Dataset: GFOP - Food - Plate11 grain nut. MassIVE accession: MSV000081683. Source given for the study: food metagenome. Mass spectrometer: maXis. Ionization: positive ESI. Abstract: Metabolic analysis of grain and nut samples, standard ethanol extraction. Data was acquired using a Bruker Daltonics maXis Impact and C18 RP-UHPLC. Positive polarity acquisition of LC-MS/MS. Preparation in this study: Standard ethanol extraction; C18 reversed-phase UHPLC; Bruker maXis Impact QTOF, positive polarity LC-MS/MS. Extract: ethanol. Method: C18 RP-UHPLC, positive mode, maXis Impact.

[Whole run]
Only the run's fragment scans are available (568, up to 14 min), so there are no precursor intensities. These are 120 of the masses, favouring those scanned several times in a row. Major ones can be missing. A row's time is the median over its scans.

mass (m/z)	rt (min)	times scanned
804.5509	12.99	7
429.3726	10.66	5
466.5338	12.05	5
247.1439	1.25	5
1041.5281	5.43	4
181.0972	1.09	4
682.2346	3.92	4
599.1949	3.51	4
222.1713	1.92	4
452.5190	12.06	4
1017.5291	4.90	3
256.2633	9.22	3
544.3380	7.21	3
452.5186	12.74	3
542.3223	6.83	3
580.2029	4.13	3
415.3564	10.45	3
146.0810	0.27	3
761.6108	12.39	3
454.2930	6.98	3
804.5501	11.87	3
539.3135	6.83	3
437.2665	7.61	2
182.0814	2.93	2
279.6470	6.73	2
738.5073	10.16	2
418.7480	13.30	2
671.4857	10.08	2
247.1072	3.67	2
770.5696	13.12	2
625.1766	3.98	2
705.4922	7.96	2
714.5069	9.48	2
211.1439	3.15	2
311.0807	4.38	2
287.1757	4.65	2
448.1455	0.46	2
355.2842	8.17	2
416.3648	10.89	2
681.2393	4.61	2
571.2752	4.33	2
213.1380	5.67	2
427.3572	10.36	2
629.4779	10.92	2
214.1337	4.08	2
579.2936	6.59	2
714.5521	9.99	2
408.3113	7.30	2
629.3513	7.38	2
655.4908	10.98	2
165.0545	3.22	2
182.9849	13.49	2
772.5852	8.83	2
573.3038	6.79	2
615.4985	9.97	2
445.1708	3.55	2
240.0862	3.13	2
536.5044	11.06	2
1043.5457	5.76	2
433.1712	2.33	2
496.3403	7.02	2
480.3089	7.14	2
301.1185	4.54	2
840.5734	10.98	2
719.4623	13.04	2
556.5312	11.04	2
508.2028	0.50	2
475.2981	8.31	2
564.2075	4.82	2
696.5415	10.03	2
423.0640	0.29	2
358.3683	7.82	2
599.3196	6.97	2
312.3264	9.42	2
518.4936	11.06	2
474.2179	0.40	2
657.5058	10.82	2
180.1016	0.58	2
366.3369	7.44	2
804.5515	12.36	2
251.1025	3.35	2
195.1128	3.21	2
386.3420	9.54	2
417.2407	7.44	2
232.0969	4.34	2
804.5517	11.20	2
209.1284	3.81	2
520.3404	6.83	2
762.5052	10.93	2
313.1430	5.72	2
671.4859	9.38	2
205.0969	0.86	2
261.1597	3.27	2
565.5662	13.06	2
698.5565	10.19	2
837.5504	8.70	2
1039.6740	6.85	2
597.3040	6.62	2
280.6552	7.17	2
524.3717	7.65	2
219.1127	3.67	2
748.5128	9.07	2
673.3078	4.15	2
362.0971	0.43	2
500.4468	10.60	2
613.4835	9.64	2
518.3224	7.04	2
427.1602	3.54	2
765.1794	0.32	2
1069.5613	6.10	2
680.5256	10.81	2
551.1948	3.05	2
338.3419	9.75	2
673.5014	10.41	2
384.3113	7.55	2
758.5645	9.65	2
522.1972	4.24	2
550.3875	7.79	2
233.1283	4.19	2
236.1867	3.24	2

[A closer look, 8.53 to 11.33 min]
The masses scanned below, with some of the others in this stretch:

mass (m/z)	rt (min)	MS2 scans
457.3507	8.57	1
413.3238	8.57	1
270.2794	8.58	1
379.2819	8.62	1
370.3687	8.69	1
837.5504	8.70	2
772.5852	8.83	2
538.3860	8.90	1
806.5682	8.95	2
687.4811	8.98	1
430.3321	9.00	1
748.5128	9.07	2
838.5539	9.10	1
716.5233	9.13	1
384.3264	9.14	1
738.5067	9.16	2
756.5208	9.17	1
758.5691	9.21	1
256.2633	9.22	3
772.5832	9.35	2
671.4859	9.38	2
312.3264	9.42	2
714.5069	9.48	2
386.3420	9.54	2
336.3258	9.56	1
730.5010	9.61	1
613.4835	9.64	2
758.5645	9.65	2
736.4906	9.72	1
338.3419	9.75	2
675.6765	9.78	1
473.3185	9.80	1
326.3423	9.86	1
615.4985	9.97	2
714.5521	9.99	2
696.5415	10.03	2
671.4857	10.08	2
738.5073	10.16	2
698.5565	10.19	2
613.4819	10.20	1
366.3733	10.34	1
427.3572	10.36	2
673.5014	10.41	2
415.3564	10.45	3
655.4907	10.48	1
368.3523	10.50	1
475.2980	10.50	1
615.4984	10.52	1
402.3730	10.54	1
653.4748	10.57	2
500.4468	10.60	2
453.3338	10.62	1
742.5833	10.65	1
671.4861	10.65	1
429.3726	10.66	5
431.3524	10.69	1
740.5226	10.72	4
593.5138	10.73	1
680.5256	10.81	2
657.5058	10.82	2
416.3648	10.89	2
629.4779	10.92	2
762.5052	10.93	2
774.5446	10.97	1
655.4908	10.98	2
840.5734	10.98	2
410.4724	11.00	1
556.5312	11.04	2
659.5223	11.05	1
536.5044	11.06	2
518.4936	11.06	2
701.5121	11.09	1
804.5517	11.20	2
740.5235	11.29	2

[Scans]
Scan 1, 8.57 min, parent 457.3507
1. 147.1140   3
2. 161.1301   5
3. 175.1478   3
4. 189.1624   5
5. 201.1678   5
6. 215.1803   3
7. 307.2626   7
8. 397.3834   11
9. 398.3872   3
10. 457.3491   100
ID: Not annotated.

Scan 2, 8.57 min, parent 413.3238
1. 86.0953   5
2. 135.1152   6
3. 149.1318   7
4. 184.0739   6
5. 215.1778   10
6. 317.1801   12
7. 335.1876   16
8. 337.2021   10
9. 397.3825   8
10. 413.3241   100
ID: Low-mass fragments fit 149.1318 C11H17+.

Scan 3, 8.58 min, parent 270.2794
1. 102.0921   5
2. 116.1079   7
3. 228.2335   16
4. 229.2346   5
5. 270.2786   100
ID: Ion C17H36NO+, likely [M+H]+ of C17H35NO; structure open.

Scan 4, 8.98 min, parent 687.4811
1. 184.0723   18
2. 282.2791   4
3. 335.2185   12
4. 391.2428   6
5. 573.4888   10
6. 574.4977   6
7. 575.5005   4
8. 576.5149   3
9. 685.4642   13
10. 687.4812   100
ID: Not annotated.

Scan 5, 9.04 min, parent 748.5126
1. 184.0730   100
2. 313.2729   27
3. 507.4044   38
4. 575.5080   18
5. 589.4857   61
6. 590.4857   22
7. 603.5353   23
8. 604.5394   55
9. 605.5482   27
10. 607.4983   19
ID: Best ion formula, uncertain: C39H75NO10P+.

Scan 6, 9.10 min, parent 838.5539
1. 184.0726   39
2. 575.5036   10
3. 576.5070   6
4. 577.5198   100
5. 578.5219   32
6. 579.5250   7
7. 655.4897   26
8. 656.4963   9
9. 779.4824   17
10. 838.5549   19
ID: Tentatively the lipid PS 38:2 (C44H82NO10P, [M+Na]+). Another ion of the same compound would help confirm this.
Peak assignments: 575.5036 C37H67O4+; 577.5198 C37H69O4+; 656.4963 C35H72NNaO6P+; 779.4824 C41H73NaO10P+ (C3H9N lost); 838.5549 C44H82NNaO10P+ (precursor)

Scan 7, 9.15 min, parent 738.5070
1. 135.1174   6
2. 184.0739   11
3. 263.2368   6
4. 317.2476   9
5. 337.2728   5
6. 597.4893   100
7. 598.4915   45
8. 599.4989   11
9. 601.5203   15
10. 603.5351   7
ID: Ion formula C41H73NO8P+; adduct and structure open. Class: Glycerophospholipids.
Peak assignments: 135.1174 C10H15+; 184.0739 C5H15NO4P+; 263.2368 C18H31O+; 317.2476 C21H33O2+; 337.2728 C21H37O3+; 597.4893 C39H65O4+; 601.5203 C39H69O4+; 603.5351 C39H71O4+

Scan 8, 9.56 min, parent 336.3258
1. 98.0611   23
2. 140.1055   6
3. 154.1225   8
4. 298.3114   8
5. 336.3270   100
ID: Ion formula C22H42NO+; adduct and structure open.

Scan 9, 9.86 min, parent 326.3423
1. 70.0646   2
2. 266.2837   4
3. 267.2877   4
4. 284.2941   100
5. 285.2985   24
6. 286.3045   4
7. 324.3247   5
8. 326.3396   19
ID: Ion C21H44NO+, likely [M+H]+ of C21H43NO; structure open. Class: Fatty Acyls.
Peak assignments: 266.2837 C18H36N+ (C3H8O lost); 284.2941 C18H38NO+ (C3H6 lost); 326.3396 C21H44NO+ (precursor)
Structure candidates for C21H43NO [M+H]+, most likely first: N-propan-2-yloctadecanamide, CCCCCCCCCCCCCCCCCC(=O)NC(C)C (0.33); 16-methyl-N-propan-2-ylheptadecanamide, CC(C)CCCCCCCCCCCCCCC(=O)NC(C)C (0.03); other (0.64)

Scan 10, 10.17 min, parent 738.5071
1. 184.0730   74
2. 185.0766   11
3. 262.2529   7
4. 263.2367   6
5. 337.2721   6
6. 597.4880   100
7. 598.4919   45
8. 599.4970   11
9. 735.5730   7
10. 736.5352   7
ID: Ion formula C41H73NO8P+; adduct and structure open. Class: Glycerophospholipids.
Peak assignments: 184.0730 C5H15NO4P+; 262.2529 C18H32N+; 263.2367 C18H31O+; 337.2721 C21H37O3+; 597.4880 C39H65O4+

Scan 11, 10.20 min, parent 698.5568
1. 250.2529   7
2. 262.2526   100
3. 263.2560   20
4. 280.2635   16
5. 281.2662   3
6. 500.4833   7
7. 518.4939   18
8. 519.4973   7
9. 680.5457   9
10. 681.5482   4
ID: Ion C40H76NO8+, likely [M+H]+ of C40H75NO8; structure open. Class: Sphingolipids.
Peak assignments: 250.2529 C17H32N+; 262.2526 C18H32N+; 280.2635 C18H34NO+; 500.4833 C34H62NO+; 518.4939 C34H64NO2+; 680.5457 C40H74NO7+ (H2O lost)

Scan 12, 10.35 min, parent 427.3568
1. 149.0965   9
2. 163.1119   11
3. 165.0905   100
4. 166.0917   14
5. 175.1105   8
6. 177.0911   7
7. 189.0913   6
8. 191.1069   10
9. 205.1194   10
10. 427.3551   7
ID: Ion formula C29H47O2+; adduct and structure open. Class: Prenol lipids.
Peak assignments: 149.0965 C10H13O+; 163.1119 C11H15O+; 165.0905 C10H13O2+; 177.0911 C11H13O2+; 189.0913 C12H13O2+; 191.1069 C12H15O2+; 427.3551 C29H47O2+ (precursor)
Structure candidates for C29H46O2 [M+H]+, most likely first: CC(C)=CCCC(C)=CCCC(C)CCCC1(C)CCc2c(C)c(O)c(C)c(C)c2O1 (0.48); other (0.52)

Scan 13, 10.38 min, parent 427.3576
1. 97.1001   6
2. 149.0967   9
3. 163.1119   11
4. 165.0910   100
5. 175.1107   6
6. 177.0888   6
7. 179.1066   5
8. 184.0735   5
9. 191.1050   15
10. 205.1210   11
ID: Ion formula C29H47O2+; adduct and structure open. Class: Prenol lipids.
Peak assignments: 149.0967 C10H13O+; 163.1119 C11H15O+; 165.0910 C10H13O2+; 175.1107 C12H15O+; 179.1066 C11H15O2+
Structure candidates for C29H46O2 [M+H]+, most likely first: CC(C)=CCCC(C)=CCCC(C)CCCC1(C)CCc2c(C)c(O)c(C)c(C)c2O1 (0.46); CC(C)=CCCC(C)=CCCC(C)=CCCC(C)CCc1c(C)c(O)c(C)c(C)c1O (0.06); other (0.48)

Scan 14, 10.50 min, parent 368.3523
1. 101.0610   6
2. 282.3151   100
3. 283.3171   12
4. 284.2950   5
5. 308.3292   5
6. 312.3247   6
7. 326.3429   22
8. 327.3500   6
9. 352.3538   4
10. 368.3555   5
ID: Ion formula C23H46NO2+; adduct and structure open.
Peak assignments: 282.3151 C19H40N+ (C4H6O2 lost); 284.2950 C18H38NO+ (C5H8O lost); 312.3247 C20H42NO+ (C3H4O lost); 326.3429 C21H44NO+ (C2H2O lost); 368.3555 C23H46NO2+ (precursor)

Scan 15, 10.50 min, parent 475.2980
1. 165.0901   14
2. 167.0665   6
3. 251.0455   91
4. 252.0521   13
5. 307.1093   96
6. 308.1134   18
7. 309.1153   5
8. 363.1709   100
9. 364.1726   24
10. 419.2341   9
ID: Ion C28H44O4P+, likely [M+H]+ of C28H43O4P; structure open. Class: Organic phosphoric acids and derivatives.
Peak assignments: 251.0455 C12H12O4P+; 307.1093 C16H20O4P+; 363.1709 C20H28O4P+; 419.2341 C24H36O4P+ (C4H8 lost)

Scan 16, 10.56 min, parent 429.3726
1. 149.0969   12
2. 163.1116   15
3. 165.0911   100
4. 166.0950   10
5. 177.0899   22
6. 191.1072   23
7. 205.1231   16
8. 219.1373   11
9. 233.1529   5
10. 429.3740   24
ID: Ion formula C29H49O2+; adduct and structure open. Class: Prenol lipids.
Peak assignments: 149.0969 C10H13O+; 163.1116 C11H15O+; 165.0911 C10H13O2+; 177.0899 C11H13O2+; 191.1072 C12H15O2+; 205.1231 C13H17O2+; 219.1373 C14H19O2+; 233.1529 C15H21O2+; 429.3740 C29H49O2+ (precursor)
Structure candidates for C29H48O2 [M+H]+, most likely first: Cc1c(C)c2c(c(C)c1O)CCC(C)(C=CCC(C)CCCC(C)CCCC(C)C)O2 (0.26); other (0.74)

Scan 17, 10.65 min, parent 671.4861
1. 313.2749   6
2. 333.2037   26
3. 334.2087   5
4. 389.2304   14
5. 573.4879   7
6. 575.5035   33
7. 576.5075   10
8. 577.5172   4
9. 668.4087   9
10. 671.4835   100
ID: Best ion formula, uncertain: C39H68NaO7+.
Peak assignments: 333.2037 C18H30NaO4+; 573.4879 C37H65O4+ (C2H3NaO3 lost); 575.5035 C37H67O4+ (C2HNaO3 lost); 671.4835 C39H68NaO7+ (precursor)

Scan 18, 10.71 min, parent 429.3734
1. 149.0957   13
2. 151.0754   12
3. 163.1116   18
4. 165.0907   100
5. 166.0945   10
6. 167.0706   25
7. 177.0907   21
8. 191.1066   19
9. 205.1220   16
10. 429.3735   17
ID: Best ion formula, uncertain: C29H49O2+.
Peak assignments: 149.0957 C10H13O+; 151.0754 C9H11O2+; 163.1116 C11H15O+; 165.0907 C10H13O2+; 177.0907 C11H13O2+; 191.1066 C12H15O2+; 205.1220 C13H17O2+; 429.3735 C29H49O2+ (precursor)

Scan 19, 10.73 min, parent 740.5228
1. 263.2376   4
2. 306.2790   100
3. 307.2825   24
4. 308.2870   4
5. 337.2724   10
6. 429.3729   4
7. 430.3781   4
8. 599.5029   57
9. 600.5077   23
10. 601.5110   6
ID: Fragments are those of a phosphatidylethanolamine. Mass fits PE 36:4, C41H74NO8P, as [M+H]+.
Peak assignments: 263.2376 C18H31O+; 306.2790 C20H36NO+; 337.2724 C21H37O3+; 429.3729 C29H49O2+; 599.5029 C39H67O4+

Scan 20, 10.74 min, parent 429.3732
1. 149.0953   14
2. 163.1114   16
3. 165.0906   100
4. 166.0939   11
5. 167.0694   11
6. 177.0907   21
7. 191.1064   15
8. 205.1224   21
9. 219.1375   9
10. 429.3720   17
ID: Ion C29H49O2+, likely [M+H]+ of C29H48O2; structure open. Class: Prenol lipids.
Peak assignments: 149.0953 C10H13O+; 163.1114 C11H15O+; 165.0906 C10H13O2+; 177.0907 C11H13O2+; 191.1064 C12H15O2+; 205.1224 C13H17O2+; 219.1375 C14H19O2+; 429.3720 C29H49O2+ (precursor)

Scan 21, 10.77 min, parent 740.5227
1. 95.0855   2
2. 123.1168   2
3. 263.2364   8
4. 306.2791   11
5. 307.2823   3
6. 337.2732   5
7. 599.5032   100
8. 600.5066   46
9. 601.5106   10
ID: Level 3: PE 36:4 | C41H74NO8P | [M+H]+.
Peak assignments: 263.2364 C18H31O+; 306.2791 C20H36NO+; 337.2732 C21H37O3+; 599.5032 C39H67O4+

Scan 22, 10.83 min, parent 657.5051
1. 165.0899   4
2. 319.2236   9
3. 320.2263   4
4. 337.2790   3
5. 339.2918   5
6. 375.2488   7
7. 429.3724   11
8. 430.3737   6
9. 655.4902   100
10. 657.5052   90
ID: Ion formula C39H70NaO6+; adduct and structure open.

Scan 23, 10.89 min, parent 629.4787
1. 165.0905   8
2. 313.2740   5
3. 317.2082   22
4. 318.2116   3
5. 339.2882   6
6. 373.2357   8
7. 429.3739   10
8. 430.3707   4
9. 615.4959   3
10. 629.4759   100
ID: Best ion formula, uncertain: C37H66NaO6+.
Peak assignments: 165.0905 C10H13O2+; 313.2740 C19H37O3+; 317.2082 C18H30NaO3+; 373.2357 C21H34NaO4+; 429.3739 C29H49O2+; 629.4759 C37H66NaO6+ (precursor)

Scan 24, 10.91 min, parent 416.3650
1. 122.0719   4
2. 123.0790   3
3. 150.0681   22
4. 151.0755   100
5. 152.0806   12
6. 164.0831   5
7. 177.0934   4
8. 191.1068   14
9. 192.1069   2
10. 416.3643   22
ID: Formula candidates: C24H51NO2P+, score 0.08. Low-mass fragments fit 151.0755 C9H11O2+.

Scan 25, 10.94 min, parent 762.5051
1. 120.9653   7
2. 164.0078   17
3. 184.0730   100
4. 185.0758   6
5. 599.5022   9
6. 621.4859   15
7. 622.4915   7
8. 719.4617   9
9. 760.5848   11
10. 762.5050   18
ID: Best ion formula, uncertain: C41H74NNaO8P+. Class: Glycerophospholipids.
Peak assignments: 164.0078 C2H8NNaO4P+; 719.4617 C39H69NaO8P+ (C2H5N lost); 762.5050 C41H74NNaO8P+ (precursor)

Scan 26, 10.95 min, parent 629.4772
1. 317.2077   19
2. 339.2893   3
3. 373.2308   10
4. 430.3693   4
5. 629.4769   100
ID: Best ion formula, uncertain: C37H66NaO6+.
Peak assignments: 317.2077 C18H30NaO3+; 339.2893 C21H39O3+; 629.4769 C37H66NaO6+ (precursor)

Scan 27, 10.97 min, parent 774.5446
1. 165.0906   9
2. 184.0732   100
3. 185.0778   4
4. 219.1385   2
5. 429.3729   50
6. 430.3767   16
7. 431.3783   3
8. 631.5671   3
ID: Ion formula C45H77NO7P+; adduct and structure open. Class: Glycerophospholipids.
Peak assignments: 165.0906 C10H13O2+; 184.0732 C5H15NO4P+; 429.3729 C29H49O2+

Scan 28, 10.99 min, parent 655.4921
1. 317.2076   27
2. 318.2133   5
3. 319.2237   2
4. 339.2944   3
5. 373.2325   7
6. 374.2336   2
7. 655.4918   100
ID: Best ion formula, uncertain: C39H68NaO6+.
Peak assignments: 317.2076 C18H30NaO3+; 319.2237 C18H32NaO3+; 655.4918 C39H68NaO6+ (precursor)

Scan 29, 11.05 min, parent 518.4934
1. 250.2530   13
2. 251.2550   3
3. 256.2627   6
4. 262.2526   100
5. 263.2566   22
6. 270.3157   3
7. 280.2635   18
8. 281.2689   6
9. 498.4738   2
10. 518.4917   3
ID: Ion C34H64NO2+, likely [M+H-H2O]+ of C34H65NO3; structure open.
Peak assignments: 250.2530 C17H32N+; 256.2627 C16H34NO+; 262.2526 C18H32N+; 280.2635 C18H34NO+; 518.4917 C34H64NO2+ (precursor)

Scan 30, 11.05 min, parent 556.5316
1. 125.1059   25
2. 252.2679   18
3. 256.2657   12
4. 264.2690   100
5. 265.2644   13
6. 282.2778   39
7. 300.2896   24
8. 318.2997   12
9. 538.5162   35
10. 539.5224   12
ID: Tentatively the lipid Cer 34:0;O3 (C34H69NO4, [M+H]+). This spectrum alone may not be enough to confirm it.
Peak assignments: 252.2679 C17H34N+; 264.2690 C18H34N+; 282.2778 C18H36NO+; 300.2896 C18H38NO2+; 318.2997 C18H40NO3+

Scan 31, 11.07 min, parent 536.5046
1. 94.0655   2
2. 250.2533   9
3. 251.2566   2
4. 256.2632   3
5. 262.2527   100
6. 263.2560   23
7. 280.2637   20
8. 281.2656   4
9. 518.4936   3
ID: Appears at about the same time as scan 29, and the two masses fit one molecule, C34H65NO3, as [M+H-H2O]+ there and [M+H]+ here. Tentatively the lipid Cer 34:2;O2 (C34H65NO3, [M+H]+).
Peak assignments: 250.2533 C17H32N+; 262.2527 C18H32N+; 280.2637 C18H34NO+

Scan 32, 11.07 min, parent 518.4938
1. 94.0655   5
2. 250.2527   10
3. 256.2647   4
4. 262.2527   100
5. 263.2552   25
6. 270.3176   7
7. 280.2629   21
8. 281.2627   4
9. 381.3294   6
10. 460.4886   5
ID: Appears at about the same time as scan 31, and the two masses fit one molecule, C34H65NO3, as [M+H]+ there and [M+H-H2O]+ here. That would make the ion C34H64NO2+.
Peak assignments: 94.0655 C6H8N+; 250.2527 C17H32N+; 262.2527 C18H32N+; 280.2629 C18H34NO+; 460.4886 C32H62N+ (C2H2O2 lost)

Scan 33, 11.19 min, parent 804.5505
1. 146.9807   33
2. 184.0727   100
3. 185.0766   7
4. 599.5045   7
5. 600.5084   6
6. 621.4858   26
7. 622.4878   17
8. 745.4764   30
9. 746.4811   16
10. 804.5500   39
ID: Ion formula C44H80NNaO8P+; adduct and structure open. Class: Glycerophospholipids.
Peak assignments: 146.9807 C2H5NaO4P+; 599.5045 C39H67O4+; 745.4764 C41H71NaO8P+ (C3H9N lost); 804.5500 C44H80NNaO8P+ (precursor)

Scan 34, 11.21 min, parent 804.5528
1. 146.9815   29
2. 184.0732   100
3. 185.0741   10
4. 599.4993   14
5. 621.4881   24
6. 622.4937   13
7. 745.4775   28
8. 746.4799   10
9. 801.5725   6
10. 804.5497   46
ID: Ion formula C44H80NNaO8P+; adduct and structure open. Class: Glycerophospholipids.
Peak assignments: 146.9815 C2H5NaO4P+; 599.4993 C37H68NaO4+; 621.4881 C41H65O4+; 745.4775 C41H71NaO8P+ (C3H9N lost); 804.5497 C44H80NNaO8P+ (precursor)

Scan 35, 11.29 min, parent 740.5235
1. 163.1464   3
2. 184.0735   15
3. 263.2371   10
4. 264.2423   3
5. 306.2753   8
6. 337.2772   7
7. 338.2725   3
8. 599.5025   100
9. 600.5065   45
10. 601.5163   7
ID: Ion formula C41H75NO8P+; adduct and structure open. Class: Glycerophospholipids.
Peak assignments: 184.0735 C5H15NO4P+; 263.2371 C18H31O+; 599.5025 C39H67O4+; 601.5163 C39H69O4+

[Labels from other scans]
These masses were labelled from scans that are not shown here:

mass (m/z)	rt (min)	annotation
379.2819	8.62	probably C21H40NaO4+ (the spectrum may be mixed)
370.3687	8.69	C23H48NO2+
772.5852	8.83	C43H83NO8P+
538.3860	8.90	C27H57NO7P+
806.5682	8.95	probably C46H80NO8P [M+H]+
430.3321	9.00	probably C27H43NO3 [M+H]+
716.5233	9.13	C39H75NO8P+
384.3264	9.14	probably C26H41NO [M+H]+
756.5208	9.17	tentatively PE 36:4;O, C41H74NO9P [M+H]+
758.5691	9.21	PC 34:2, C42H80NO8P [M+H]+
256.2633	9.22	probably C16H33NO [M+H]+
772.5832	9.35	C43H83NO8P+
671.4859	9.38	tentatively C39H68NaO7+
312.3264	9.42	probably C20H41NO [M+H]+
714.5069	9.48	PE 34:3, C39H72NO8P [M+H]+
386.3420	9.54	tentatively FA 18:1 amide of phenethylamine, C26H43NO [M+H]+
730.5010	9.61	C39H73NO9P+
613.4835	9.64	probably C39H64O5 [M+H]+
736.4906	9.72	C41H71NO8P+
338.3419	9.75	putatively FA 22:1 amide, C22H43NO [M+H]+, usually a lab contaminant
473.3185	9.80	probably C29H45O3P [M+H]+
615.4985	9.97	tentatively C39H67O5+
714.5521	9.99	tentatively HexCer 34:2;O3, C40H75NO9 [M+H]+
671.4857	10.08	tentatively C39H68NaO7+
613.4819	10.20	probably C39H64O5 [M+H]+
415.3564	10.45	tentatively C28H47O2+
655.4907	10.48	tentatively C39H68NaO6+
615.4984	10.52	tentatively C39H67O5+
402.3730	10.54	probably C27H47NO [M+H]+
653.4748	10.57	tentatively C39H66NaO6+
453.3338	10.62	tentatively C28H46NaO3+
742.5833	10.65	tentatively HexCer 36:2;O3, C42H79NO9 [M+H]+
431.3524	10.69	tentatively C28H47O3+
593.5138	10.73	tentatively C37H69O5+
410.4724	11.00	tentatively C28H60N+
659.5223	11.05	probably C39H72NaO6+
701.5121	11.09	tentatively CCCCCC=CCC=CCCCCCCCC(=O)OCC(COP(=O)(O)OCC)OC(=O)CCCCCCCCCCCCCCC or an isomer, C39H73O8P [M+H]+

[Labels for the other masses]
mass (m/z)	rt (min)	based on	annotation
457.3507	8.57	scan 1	no label
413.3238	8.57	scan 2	no label
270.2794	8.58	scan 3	probably C17H35NO [M+H]+
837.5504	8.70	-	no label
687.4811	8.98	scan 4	no label
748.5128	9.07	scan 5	tentatively C39H75NO10P+
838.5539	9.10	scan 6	tentatively PS 38:2, C44H82NO10P [M+Na]+
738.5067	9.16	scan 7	C41H73NO8P+
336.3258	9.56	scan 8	probably C22H42NO+
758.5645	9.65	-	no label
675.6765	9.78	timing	probably [2M+H]+ of the molecule that gives 338.3419 (putatively FA 22:1 amide), usually a lab contaminant
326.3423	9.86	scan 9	probably C21H43NO [M+H]+
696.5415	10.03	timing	probably [M+H-H2O]+ of the molecule that gives 714.5521 (tentatively HexCer 34:2;O3)
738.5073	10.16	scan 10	C41H73NO8P+
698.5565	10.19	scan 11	probably C40H75NO8 [M+H]+
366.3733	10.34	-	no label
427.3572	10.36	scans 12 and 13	C29H47O2+
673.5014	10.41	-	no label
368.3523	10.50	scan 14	C23H46NO2+
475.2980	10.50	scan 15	probably C28H43O4P [M+H]+
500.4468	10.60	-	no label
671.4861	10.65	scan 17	tentatively C39H68NaO7+
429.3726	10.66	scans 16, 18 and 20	probably C29H48O2 [M+H]+
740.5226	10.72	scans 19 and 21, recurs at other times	PE 36:4, C41H74NO8P [M+H]+ (perhaps background, or a peak's tail)
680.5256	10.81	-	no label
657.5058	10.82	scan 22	probably C39H70NaO6+
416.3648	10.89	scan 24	no label
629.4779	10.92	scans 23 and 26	tentatively C37H66NaO6+
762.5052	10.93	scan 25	tentatively C41H74NNaO8P+
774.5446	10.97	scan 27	C45H77NO7P+
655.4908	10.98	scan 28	tentatively C39H68NaO6+
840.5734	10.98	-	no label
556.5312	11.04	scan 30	tentatively Cer 34:0;O3, C34H69NO4 [M+H]+
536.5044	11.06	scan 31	tentatively Cer 34:2;O2, C34H65NO3 [M+H]+
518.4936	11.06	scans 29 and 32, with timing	probably [M+H-H2O]+ of the molecule that gives 536.5044 (tentatively Cer 34:2;O2)
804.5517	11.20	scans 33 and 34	C44H80NNaO8P+
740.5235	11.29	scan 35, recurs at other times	C41H75NO8P+ (perhaps background, or a peak's tail)

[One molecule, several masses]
- At 9.75 min, 2 masses probably come from one molecule, putatively FA 22:1 amide (C22H43NO), usually a lab contaminant: 338.3419 [M+H]+ and 675.6765 [2M+H]+.
- At 9.99 min, 2 masses probably come from one molecule, tentatively HexCer 34:2;O3 (C40H75NO9): 714.5521 [M+H]+ and 696.5415 [M+H-H2O]+.
- At 11.06 min, 2 masses probably come from one molecule, tentatively Cer 34:2;O2 (C34H65NO3): 536.5044 [M+H]+ and 518.4936 [M+H-H2O]+.